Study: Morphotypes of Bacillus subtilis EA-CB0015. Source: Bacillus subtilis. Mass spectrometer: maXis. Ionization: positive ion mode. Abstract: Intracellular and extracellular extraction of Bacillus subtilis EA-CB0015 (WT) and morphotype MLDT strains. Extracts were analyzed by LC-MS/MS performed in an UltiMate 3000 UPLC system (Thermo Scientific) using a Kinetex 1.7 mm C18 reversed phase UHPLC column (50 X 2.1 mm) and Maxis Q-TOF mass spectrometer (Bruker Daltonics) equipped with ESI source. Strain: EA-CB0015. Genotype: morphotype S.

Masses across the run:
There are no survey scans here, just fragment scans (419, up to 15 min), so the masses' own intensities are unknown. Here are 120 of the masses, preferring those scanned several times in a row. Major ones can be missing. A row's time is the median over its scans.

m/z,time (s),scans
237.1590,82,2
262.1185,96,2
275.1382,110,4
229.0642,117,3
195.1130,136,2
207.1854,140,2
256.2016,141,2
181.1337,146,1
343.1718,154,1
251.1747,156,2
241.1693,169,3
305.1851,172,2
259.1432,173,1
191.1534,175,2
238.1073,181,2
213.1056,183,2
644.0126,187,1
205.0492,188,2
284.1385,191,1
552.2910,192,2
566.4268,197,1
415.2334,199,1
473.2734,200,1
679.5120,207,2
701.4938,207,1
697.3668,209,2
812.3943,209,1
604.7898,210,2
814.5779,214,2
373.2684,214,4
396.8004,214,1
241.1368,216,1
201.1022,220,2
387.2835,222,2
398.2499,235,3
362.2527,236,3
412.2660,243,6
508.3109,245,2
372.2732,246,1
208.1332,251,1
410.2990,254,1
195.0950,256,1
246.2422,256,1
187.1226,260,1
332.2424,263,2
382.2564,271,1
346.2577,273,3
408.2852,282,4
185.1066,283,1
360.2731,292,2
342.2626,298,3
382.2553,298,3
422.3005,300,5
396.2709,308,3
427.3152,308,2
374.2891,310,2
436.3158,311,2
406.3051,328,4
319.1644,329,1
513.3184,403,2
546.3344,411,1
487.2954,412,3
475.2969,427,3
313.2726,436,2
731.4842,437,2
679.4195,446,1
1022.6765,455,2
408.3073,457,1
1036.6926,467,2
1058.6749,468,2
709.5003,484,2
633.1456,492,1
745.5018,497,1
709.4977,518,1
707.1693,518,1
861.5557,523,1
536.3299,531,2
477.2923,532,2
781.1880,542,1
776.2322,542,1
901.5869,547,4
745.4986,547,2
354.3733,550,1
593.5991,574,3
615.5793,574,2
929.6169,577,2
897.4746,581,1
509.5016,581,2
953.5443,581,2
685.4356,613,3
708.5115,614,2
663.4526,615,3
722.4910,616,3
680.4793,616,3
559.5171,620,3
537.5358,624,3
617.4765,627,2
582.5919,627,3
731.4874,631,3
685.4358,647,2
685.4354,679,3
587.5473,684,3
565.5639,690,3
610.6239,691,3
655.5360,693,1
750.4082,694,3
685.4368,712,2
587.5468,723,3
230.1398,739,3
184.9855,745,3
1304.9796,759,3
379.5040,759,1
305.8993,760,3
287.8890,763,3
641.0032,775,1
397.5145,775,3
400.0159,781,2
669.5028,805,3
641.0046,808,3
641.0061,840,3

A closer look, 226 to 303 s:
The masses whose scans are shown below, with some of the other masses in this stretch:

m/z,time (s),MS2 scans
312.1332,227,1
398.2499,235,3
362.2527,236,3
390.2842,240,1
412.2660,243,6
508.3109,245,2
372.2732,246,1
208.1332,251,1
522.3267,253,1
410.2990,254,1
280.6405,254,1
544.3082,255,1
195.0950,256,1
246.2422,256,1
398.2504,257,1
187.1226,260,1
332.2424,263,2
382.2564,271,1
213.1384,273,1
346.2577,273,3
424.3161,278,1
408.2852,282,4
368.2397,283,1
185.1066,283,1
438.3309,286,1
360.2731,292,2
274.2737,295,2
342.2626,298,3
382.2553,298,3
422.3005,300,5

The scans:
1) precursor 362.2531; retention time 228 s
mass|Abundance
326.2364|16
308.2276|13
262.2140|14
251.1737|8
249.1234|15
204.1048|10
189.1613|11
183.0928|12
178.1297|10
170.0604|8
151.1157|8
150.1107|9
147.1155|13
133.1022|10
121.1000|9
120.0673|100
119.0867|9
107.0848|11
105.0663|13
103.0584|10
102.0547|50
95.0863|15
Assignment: The ion is C18H36NO6+. This scan alone may not settle the call. (p = 0.90).
Peak formulas, by exact mass:
- 95.0863 C7H11+
- 102.0547 C4H8NO2+
- 107.0848 C8H11+
- 119.0867 C9H11+
- 120.0673 C4H10NO3+
- 133.1022 C10H13+
- 326.2364 C18H32NO4+
Candidates for C18H35NO6 [M+H]+, with the chance of each:
- Broussonetine F, O=C(CCCCO)CCCCCCCC(O)C1NC(CO)C(O)C1O (0.11)
- Broussonetine E, O=C(CCCO)CCCCCCCCC(O)C1NC(CO)C(O)C1O (0.03)
- something else (0.86)

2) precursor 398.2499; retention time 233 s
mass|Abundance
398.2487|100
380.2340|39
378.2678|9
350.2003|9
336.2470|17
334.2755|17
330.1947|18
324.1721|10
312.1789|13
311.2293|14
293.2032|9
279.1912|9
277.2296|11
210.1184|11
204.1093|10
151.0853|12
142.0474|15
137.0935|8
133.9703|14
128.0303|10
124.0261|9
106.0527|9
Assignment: Tentative composition C19H37NNaO6+. This ion alone may not settle the call.

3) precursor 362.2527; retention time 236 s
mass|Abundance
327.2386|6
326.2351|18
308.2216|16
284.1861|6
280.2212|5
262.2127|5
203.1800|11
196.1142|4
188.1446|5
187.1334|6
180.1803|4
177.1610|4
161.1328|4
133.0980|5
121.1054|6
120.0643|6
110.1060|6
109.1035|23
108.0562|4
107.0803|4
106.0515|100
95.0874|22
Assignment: The ion is C18H36NO6+. This scan alone may not settle the call. (p = 0.90).
Peak formulas, by exact mass:
- 106.0515 C3H8NO3+
- 187.1334 C10H19O3+
- 188.1446 C13H18N+
- 196.1142 C14H14N+
- 203.1800 C15H23+
- 284.1861 C15H26NO4+
- 308.2216 C18H30NO3+
- 326.2351 C18H32NO4+
Candidates for C18H35NO6 [M+H]+, with the chance of each:
- Broussonetine F, O=C(CCCCO)CCCCCCCC(O)C1NC(CO)C(O)C1O (0.11)
- Broussonetine E, O=C(CCCO)CCCCCCCCC(O)C1NC(CO)C(O)C1O (0.03)
- something else (0.86)

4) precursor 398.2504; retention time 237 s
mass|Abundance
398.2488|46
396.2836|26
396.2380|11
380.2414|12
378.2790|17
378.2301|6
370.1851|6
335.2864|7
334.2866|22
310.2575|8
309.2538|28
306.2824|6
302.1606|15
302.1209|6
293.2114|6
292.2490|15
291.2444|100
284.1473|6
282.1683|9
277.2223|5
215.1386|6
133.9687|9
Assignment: The ion is C19H37NNaO6+. This ion alone may not settle the call. Some main peaks are unassigned, so the spectrum may be mixed.

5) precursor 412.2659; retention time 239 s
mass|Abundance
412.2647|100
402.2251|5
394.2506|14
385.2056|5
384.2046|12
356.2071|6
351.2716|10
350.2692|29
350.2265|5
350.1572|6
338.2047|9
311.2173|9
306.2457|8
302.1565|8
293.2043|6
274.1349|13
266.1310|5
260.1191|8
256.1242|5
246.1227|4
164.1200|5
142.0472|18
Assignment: The ion is C20H39NNaO6+. This ion alone may not settle the call.

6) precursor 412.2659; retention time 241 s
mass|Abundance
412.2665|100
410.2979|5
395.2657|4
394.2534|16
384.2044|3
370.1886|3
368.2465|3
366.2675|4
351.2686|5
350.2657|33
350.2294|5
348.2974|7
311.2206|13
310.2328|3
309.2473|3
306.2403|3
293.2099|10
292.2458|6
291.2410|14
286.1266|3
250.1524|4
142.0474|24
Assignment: Likely formula C20H39NO6 ([M+Na]+, ion C20H39NNaO6+). This ion alone may not settle the call. (p = 0.81).
Peak formulas, by exact mass:
- 142.0474 C4H9NNaO3+
- 286.1266 C11H21NNaO6+
- 306.2403 C17H33NNaO2+
- 350.2294 C18H33NNaO4+
- 350.2657 C19H37NNaO3+
- 412.2665 precursor

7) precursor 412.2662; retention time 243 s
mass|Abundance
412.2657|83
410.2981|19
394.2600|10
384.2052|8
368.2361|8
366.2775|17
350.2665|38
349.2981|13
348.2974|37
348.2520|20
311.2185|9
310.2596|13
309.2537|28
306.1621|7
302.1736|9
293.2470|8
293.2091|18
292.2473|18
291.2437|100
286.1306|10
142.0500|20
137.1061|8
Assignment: Likely formula C20H39NO6 ([M+Na]+, ion C20H39NNaO6+). This ion alone may not settle the call. (p = 0.78).
Peak formulas, by exact mass:
- 142.0500 C6H8NO3+
- 293.2091 C16H30NaO3+
- 311.2185 C16H32NaO4+
- 348.2520 C19H35NNaO3+
- 350.2665 C19H37NNaO3+
- 394.2600 C20H37NNaO5+
- 412.2657 precursor

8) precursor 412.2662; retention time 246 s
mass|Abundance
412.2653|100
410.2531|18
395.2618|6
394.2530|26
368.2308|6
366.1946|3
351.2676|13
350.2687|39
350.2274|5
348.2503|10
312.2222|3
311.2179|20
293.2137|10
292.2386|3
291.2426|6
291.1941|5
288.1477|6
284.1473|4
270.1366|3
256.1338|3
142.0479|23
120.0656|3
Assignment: Likely formula C20H39NO6 ([M+Na]+, ion C20H39NNaO6+). This ion alone may not settle the call. (p = 0.73).
Peak formulas, by exact mass:
- 120.0656 C4H10NO3+
- 142.0479 C4H9NNaO3+
- 284.1473 C12H23NNaO5+
- 293.2137 C18H29O3+
- 311.2179 C16H32NaO4+
- 348.2503 C19H35NNaO3+
- 350.2687 C19H37NNaO3+
- 412.2653 precursor

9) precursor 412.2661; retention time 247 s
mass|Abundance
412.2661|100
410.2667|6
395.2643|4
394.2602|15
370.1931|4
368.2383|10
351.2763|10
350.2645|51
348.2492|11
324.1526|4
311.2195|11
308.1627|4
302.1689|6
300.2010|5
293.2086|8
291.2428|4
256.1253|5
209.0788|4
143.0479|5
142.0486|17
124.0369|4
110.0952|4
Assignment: Tentative composition C20H39NNaO6+. This ion alone may not settle the call. (p = 0.76).
Peak formulas, by exact mass:
- 110.0952 C5H13NNa+
- 124.0369 C4H7NNaO2+
- 142.0486 C4H9NNaO3+
- 209.0788 C9H14NaO4+
- 293.2086 C16H30NaO3+
- 311.2195 C16H32NaO4+
- 348.2492 C19H35NNaO3+
- 350.2645 C19H37NNaO3+
- 394.2602 C20H37NNaO5+
- 412.2661 precursor

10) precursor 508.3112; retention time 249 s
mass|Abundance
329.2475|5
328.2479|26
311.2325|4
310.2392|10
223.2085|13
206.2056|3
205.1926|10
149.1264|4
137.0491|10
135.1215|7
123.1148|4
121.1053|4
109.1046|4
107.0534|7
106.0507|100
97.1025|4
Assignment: Tentative composition C24H46NO10+. This scan alone may not settle the call. (p = 0.84).
Peak formulas, by exact mass:
- 106.0507 C3H8NO3+
- 310.2392 C18H32NO3+
- 328.2479 C18H34NO4+
- 329.2475 C22H33O2+
Candidates for C24H45NO10 [M+H]+, with the chance of each:
- Broussonetine A, O=C(CCCO)CCCCCCCCCC1NC(CO)C(O)C1OC1OC(CO)C(O)C(O)C1O (0.14)
- Broussonetine B, O=C(CCCCO)CCCCCCCCC1NC(CO)C(O)C1OC1OC(CO)C(O)C(O)C1O (0.13)
- O=C(O)CC(CCCCCCCCCC1CCC(O)C(CO)N1)OC1OC(CO)C(O)C(O)C1O (0.03)
- something else (0.70)

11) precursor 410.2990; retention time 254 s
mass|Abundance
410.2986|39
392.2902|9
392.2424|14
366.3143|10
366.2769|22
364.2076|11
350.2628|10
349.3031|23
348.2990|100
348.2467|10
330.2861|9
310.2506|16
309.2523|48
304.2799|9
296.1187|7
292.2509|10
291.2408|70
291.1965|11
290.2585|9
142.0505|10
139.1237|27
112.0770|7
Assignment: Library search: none. Ranked ion formulas (unconfirmed): C22H40N3O4+ 0.25. Small ions: 142.0505 C6H8NO3+, 139.1237 C8H15N2+, 112.0770 C6H10NO+.

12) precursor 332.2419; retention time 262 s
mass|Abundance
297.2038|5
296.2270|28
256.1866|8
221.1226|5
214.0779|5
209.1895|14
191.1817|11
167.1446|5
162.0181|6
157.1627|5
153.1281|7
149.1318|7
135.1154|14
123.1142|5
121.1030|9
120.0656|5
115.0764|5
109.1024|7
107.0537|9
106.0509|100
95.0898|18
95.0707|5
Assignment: Likely formula C17H33NO5 ([M+H]+, ion C17H34NO5+). (p = 0.71).
Peak formulas, by exact mass:
- 106.0509 C3H8NO3+
- 109.1024 C8H13+
- 115.0764 C6H11O2+
- 120.0656 C4H10NO3+
- 121.1030 C9H13+
- 149.1318 C11H17+
- 153.1281 C10H17O+
- 167.1446 C11H19O+
- 191.1817 C14H23+
- 209.1895 C14H25O+

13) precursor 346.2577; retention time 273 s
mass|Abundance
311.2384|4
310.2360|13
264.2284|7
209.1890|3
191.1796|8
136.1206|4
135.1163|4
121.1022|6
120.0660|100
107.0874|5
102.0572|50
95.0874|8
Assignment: Likely formula C18H35NO5 ([M+H]+, ion C18H36NO5+). (p = 0.79). Likely class: Carboxylic acids and derivatives. This scan alone may not settle the call.
Peak formulas, by exact mass:
- 120.0660 C4H10NO3+
- 121.1022 C9H13+
- 310.2360 C18H32NO3+

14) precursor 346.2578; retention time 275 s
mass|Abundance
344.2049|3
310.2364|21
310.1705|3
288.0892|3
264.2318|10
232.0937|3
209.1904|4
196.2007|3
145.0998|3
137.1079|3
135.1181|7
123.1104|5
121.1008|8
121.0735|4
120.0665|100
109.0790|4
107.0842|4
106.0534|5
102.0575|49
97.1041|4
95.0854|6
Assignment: Likely formula C18H35NO5 ([M+H]+, ion C18H36NO5+). (p = 0.94). Likely class: Carboxylic acids and derivatives.
Peak formulas, by exact mass:
- 95.0854 C7H11+
- 120.0665 C4H10NO3+
- 121.1008 C9H13+
- 135.1181 C10H15+
- 209.1904 C14H25O+
- 264.2318 C17H30NO+
- 310.2364 C18H32NO3+

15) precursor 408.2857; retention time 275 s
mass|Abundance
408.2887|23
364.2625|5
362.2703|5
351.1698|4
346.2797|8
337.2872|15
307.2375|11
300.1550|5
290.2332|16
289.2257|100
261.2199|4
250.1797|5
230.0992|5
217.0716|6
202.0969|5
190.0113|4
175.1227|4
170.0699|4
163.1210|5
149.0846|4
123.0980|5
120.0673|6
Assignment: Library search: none. Ranked ion formulas (unconfirmed): C22H38N3O4+ 0.29.

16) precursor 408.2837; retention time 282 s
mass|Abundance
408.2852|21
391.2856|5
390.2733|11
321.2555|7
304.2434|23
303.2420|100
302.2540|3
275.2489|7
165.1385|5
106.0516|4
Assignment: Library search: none. Ranked ion formulas (unconfirmed): C22H38N3O4+ 0.65. Top candidate: [M+H]+ of C22H37N3O4. Under C22H38N3O4+: fragments: 390.2733 C22H36N3O3+, 321.2555 C19H33N2O2+, 303.2420 C19H31N2O+, 275.2489 C18H31N2+, 165.1385 C10H17N2+, 106.0516 C3H8NO3+. Losses from the precursor: H2O to 390.2733.

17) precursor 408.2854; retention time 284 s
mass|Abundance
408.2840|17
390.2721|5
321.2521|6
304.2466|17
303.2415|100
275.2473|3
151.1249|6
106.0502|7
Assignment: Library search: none. Ranked ion formulas (unconfirmed): C22H38N3O4+ 0.80; C20H43NO5P+ 0.18. Top candidate: [M+H]+ of C22H37N3O4. Under C22H38N3O4+: assigned product ions: 321.2521 C19H33N2O2+, 151.1249 C9H15N2+, 106.0502 C3H8NO3+.

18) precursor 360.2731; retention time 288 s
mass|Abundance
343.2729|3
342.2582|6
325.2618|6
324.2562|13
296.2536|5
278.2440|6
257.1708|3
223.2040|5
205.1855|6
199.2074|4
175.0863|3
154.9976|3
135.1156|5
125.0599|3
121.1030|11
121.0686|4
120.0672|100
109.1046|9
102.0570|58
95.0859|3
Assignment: Likely formula C19H37NO5 ([M+H]+, ion C19H38NO5+). (p = 0.92). Likely class: Carboxylic acids and derivatives. This scan alone may not settle the call.
Peak formulas, by exact mass:
- 120.0672 C4H10NO3+
- 324.2562 C19H34NO3+

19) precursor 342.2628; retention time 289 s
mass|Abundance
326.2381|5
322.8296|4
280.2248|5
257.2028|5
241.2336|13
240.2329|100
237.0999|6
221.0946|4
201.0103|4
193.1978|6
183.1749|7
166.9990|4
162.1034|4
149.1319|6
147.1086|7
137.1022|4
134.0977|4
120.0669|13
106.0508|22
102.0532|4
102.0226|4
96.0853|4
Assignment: Tentative composition C19H36NO4+. (p = 0.81).
Peak formulas, by exact mass:
- 106.0508 C3H8NO3+
- 120.0669 C4H10NO3+
- 149.1319 C11H17+
- 183.1749 C12H23O+
- 240.2329 C15H30NO+

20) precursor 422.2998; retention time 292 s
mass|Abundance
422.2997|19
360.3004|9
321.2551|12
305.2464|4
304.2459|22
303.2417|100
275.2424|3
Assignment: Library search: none. Ranked ion formulas (unconfirmed): C23H40N3O4+ 0.74. Top candidate: [M+H]+ of C23H39N3O4. Under C23H40N3O4+: peaks explained: 360.3004 C22H38N3O+, 321.2551 C19H33N2O2+.

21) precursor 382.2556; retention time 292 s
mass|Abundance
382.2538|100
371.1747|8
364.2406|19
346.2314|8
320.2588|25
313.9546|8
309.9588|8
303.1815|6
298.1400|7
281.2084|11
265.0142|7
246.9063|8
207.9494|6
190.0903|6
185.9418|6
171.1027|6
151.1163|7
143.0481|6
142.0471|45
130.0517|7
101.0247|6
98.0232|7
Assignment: Likely formula C19H37NO5 ([M+Na]+, ion C19H37NNaO5+).

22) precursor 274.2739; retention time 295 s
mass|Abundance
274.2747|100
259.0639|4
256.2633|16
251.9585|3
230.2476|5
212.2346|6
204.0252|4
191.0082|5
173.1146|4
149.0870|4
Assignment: Tentative composition C16H36NO2+.

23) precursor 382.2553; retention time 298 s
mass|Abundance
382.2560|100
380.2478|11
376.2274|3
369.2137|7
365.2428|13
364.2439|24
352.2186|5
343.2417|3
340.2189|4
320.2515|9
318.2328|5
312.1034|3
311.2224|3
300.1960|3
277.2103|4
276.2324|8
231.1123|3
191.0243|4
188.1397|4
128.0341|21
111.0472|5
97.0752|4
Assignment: Tentative composition C19H37NNaO5+. This scan alone may not settle the call.

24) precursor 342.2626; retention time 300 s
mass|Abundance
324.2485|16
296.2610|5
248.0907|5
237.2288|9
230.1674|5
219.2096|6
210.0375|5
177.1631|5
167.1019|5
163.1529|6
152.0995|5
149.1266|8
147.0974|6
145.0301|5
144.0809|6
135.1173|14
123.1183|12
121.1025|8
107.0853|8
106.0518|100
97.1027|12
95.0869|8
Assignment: The ion is C19H36NO4+. Some main peaks are unassigned, so the spectrum may be mixed.

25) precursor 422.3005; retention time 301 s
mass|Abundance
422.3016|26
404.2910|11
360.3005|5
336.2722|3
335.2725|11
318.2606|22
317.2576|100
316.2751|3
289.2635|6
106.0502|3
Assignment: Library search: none. Ranked ion formulas (unconfirmed): C23H40N3O4+ 0.67. Top candidate: [M+H]+ of C23H39N3O4. Under C23H40N3O4+: peaks explained: 404.2910 C23H38N3O3+, 360.3005 C22H38N3O+, 335.2725 C20H35N2O2+, 317.2576 C20H33N2O+, 289.2635 C19H33N2+. Losses from the precursor: H2O to 404.2910.

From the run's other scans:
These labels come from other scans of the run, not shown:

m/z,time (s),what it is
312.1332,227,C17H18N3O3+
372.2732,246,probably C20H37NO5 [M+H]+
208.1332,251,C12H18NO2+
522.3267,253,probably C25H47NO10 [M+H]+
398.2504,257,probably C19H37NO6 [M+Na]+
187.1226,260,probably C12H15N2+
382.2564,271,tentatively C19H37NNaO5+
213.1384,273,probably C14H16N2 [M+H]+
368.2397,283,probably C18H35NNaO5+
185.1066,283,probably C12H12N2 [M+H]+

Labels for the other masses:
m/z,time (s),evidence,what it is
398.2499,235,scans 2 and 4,tentatively C19H37NNaO6+
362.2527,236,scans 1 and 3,probably C18H36NO6+
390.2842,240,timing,probably [M+H]+ of the molecule that gives 412.2660 (C20H39NO6)
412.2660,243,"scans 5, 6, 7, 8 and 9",probably C20H39NO6 [M+Na]+
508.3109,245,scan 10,tentatively C24H46NO10+
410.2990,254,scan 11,not assigned
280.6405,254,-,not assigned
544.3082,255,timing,probably [M+Na]+ of the molecule that gives 522.3267 (C25H47NO10)
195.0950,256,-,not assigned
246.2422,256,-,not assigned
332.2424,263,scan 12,probably C17H33NO5 [M+H]+
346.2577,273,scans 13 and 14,probably C18H35NO5 [M+H]+
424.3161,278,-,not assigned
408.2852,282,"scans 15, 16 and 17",not assigned
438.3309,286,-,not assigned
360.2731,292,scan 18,probably C19H37NO5 [M+H]+
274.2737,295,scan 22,tentatively C16H36NO2+
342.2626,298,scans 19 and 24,tentatively C19H36NO4+
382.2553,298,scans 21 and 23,probably C19H37NO5 [M+Na]+
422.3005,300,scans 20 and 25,not assigned

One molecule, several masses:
- At 243 s, 2 masses probably come from one molecule, C20H39NO6: 412.2660 [M+Na]+ and 390.2842 [M+H]+.
- At 253 s, 2 masses probably come from one molecule, C25H47NO10: 522.3267 [M+H]+ and 544.3082 [M+Na]+.